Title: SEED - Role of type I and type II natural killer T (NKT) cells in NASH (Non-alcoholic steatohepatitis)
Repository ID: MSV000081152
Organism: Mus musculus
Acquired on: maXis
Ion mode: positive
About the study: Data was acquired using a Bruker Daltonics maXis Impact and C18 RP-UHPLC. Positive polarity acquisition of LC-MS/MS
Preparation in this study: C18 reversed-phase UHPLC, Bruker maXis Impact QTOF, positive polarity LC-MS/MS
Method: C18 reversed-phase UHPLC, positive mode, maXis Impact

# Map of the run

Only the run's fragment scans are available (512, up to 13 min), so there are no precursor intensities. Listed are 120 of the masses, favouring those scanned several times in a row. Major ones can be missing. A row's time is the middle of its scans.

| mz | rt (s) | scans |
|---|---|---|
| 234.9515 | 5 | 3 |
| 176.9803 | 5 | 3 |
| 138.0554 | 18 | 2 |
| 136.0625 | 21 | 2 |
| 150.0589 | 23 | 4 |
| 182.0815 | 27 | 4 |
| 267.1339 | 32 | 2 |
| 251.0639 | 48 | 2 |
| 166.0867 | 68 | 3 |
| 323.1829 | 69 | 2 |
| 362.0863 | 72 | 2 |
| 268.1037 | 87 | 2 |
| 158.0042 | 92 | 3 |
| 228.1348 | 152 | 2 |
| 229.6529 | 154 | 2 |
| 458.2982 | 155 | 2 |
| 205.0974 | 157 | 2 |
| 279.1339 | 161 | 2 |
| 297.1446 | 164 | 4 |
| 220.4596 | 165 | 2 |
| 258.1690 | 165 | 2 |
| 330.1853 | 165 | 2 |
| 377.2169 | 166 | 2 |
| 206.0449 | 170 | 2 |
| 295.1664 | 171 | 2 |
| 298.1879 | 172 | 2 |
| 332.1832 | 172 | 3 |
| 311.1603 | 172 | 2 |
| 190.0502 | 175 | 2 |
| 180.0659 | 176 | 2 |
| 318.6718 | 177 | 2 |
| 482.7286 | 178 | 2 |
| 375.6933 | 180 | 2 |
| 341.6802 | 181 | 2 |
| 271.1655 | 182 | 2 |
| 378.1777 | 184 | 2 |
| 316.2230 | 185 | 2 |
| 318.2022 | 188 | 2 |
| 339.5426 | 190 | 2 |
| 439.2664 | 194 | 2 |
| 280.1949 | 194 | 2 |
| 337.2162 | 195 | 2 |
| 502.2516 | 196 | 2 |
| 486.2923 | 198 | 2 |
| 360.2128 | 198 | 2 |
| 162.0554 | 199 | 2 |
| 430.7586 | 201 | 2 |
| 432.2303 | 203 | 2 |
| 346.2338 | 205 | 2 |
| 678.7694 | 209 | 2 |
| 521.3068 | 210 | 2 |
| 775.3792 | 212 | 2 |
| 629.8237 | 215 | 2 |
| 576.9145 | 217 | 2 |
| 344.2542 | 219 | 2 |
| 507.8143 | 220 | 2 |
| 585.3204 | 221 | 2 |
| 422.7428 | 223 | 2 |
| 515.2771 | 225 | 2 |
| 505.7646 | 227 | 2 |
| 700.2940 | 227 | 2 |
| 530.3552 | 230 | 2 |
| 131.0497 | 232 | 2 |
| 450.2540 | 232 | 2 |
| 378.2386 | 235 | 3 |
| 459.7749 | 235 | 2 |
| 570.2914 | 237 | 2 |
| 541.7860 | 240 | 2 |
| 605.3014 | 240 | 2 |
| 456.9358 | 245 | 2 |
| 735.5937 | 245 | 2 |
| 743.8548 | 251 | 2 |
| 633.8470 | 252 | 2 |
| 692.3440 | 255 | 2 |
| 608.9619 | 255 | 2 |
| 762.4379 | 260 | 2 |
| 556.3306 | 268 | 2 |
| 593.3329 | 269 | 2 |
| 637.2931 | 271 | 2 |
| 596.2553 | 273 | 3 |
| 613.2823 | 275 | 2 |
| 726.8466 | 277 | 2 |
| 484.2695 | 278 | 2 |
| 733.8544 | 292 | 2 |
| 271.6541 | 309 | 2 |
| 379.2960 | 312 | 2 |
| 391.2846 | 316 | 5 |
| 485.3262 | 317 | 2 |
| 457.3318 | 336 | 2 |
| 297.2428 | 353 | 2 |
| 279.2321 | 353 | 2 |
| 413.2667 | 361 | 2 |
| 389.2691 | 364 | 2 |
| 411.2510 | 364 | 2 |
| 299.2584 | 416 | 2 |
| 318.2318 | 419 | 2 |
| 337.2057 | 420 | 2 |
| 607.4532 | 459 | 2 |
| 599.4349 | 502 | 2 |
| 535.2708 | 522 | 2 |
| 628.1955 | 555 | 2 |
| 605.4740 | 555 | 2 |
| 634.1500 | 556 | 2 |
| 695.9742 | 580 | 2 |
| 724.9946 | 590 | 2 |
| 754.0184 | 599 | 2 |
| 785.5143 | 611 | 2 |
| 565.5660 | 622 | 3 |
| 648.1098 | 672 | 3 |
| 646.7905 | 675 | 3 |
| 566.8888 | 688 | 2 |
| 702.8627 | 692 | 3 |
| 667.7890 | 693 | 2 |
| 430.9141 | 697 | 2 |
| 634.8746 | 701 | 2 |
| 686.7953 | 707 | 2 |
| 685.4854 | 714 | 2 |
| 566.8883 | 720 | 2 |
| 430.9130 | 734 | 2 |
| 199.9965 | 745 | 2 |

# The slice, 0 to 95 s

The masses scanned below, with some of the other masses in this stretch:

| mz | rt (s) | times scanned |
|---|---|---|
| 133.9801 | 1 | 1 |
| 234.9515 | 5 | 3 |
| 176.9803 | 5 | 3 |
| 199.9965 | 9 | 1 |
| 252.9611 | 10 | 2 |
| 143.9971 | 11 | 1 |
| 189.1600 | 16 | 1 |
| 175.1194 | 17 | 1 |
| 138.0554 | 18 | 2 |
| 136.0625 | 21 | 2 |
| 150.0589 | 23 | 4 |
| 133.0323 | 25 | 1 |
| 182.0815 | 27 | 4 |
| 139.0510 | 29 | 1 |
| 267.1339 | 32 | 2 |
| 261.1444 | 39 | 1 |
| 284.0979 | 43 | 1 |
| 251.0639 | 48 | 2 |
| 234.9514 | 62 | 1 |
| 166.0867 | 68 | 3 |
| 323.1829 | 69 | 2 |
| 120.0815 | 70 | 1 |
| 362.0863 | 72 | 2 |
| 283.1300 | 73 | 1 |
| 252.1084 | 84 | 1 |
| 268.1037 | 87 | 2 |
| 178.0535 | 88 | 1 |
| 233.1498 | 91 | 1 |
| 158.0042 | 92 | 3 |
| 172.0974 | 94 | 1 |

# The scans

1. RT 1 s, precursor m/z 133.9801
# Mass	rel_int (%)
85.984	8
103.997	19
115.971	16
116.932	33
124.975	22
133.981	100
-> Likely inorganic or metal-containing ion. (p = 0.80)

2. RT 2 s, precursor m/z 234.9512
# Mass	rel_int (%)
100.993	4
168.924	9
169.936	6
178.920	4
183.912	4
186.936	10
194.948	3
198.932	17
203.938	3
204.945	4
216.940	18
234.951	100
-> Likely inorganic or metal-containing ion. (p = 0.80)

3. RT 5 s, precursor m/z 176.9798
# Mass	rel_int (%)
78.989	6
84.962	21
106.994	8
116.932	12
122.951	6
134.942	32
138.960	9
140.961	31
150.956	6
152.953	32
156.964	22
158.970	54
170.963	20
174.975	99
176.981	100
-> Likely inorganic or metal-containing ion. (p = 0.80)

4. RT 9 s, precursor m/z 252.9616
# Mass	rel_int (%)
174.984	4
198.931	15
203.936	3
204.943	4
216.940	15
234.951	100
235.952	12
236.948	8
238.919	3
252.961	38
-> Likely inorganic or metal-containing ion. (p = 0.80)

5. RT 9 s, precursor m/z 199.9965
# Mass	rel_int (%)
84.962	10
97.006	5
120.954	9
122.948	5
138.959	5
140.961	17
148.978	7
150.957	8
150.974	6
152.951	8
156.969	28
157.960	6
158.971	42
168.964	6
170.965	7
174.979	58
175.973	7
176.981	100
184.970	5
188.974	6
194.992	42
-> Likely inorganic or metal-containing ion. (p = 0.80)

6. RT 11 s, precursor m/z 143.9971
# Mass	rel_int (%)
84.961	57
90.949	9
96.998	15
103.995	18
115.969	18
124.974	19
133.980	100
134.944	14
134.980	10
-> Likely inorganic or metal-containing ion. (p = 0.80)

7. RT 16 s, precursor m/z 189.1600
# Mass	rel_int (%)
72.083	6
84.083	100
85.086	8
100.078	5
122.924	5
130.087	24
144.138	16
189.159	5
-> Ion formula probably C9H21N2O2+. The call may need more than this one scan. Some main peaks are unassigned, so the spectrum may be mixed.

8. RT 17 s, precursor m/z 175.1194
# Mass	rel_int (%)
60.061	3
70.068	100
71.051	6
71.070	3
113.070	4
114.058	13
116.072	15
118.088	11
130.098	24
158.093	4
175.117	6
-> Ion formula probably C6H15N4O2+. This scan alone may not settle the call. Some main peaks are unassigned, so the spectrum may be mixed.

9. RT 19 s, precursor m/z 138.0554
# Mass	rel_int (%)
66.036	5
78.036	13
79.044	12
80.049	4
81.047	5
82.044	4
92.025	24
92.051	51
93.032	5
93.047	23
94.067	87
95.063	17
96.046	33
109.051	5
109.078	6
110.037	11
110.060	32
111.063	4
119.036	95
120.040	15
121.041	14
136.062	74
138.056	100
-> Ion formula C7H8NO2+; adduct and structure open. This scan alone may not settle the call.

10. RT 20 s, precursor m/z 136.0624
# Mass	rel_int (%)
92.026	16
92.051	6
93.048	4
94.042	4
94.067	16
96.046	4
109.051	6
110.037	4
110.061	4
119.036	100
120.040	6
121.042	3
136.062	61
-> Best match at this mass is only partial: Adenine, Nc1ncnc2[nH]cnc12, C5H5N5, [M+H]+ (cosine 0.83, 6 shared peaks). Tentative formulas, best first: C5H6N5+ 0.33. Losses from the precursor: NH3 to 119.036. Low-mass fragments fit 109.051 C4H5N4+.

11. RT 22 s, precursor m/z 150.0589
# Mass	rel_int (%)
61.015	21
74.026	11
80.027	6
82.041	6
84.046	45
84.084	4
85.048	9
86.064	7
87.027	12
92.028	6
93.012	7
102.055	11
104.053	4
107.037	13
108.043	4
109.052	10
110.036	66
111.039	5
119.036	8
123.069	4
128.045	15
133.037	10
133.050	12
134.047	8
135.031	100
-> Assigned ions: 102.055 C4H8NO2+, 87.027 C4H7S+. Ion formula C5H12NO2S+; adduct and structure open. Some main peaks are unassigned, so the spectrum may be mixed.

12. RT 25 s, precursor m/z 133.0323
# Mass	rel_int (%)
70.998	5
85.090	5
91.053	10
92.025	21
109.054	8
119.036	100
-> Unassigned.

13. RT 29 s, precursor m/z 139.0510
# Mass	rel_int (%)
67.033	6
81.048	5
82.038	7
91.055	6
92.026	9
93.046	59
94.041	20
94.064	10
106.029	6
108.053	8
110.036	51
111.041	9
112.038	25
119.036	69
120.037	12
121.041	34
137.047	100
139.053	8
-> Fragments: 121.041 C6H5N2O+, 93.046 C5H5N2+. Likely formula C6H6N2O2 ([M+H]+, ion C6H7N2O2+).

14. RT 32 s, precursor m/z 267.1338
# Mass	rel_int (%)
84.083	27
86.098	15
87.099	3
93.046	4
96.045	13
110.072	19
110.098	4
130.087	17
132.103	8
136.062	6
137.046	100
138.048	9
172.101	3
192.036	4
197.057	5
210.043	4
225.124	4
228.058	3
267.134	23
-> Ion formula probably C13H19N2O4+. This scan alone may not settle the call.

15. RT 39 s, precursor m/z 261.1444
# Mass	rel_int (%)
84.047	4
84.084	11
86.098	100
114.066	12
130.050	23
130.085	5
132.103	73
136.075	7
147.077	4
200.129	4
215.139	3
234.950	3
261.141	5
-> Ion formula C11H21N2O5+; adduct and structure open. This scan alone may not settle the call. Some main peaks are unassigned, so the spectrum may be mixed.

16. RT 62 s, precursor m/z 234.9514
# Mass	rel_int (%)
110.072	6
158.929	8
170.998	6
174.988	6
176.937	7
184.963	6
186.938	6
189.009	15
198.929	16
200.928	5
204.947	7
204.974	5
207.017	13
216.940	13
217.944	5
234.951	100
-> Likely inorganic or metal-containing ion. (p = 0.65)

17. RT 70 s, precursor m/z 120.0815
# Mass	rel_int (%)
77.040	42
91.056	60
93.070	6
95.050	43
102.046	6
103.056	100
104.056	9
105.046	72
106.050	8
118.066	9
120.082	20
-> Losses from the precursor: NH3 to 103.056. Low-mass fragments fit 118.066 C8H8N+, 93.070 C7H9+.

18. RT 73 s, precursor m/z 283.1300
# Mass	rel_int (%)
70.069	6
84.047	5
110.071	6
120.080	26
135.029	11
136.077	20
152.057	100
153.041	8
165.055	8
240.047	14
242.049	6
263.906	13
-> Ion formula C13H19N2O5+; adduct and structure open. This scan alone may not settle the call.

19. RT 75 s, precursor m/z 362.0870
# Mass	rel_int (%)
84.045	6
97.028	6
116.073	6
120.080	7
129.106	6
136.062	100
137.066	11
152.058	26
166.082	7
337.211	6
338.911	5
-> Assigned product ions: 166.082 C4H12N3O4+, 136.062 C5H6N5+, 97.028 C5H5O2+, 84.045 C4H6NO+. Ion formula probably C11H17N5O7P+. (p = 0.57)

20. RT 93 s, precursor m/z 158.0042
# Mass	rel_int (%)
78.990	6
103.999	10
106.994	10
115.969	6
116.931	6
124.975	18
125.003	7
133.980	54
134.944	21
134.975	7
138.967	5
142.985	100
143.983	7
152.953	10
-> Likely inorganic or metal-containing ion. (p = 0.80)

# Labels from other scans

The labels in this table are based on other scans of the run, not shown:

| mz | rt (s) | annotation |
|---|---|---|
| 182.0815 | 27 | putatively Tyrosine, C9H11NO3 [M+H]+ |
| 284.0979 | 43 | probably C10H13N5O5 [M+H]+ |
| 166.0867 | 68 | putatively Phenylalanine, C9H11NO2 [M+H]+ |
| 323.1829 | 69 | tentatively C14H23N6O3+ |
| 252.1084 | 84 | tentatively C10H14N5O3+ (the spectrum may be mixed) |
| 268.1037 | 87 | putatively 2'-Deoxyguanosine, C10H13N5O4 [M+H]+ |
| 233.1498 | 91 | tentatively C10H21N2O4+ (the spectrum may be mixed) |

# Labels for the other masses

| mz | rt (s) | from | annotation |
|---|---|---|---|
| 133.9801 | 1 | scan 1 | probably an inorganic or metal-containing ion |
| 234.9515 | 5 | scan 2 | probably an inorganic or metal-containing ion |
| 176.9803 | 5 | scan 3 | probably an inorganic or metal-containing ion |
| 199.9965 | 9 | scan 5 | probably an inorganic or metal-containing ion |
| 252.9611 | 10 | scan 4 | probably an inorganic or metal-containing ion |
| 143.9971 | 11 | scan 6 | probably an inorganic or metal-containing ion |
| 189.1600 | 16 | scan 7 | tentatively C9H21N2O2+ (the spectrum may be mixed) |
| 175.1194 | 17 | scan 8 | tentatively C6H15N4O2+ (the spectrum may be mixed) |
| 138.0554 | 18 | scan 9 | probably C7H8NO2+ |
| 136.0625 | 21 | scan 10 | no label |
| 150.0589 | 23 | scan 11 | probably C5H12NO2S+ (the spectrum may be mixed) |
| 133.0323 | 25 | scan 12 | no label |
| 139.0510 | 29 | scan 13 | probably C6H6N2O2 [M+H]+ |
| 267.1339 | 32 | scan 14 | tentatively C13H19N2O4+ |
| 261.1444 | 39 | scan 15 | probably C11H21N2O5+ (the spectrum may be mixed) |
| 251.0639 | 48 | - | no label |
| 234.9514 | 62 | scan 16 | probably an inorganic or metal-containing ion |
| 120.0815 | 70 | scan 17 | no label |
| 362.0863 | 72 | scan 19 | tentatively C11H17N5O7P+ |
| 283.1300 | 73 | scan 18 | probably C13H19N2O5+ |
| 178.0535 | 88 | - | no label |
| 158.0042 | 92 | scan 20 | probably an inorganic or metal-containing ion |
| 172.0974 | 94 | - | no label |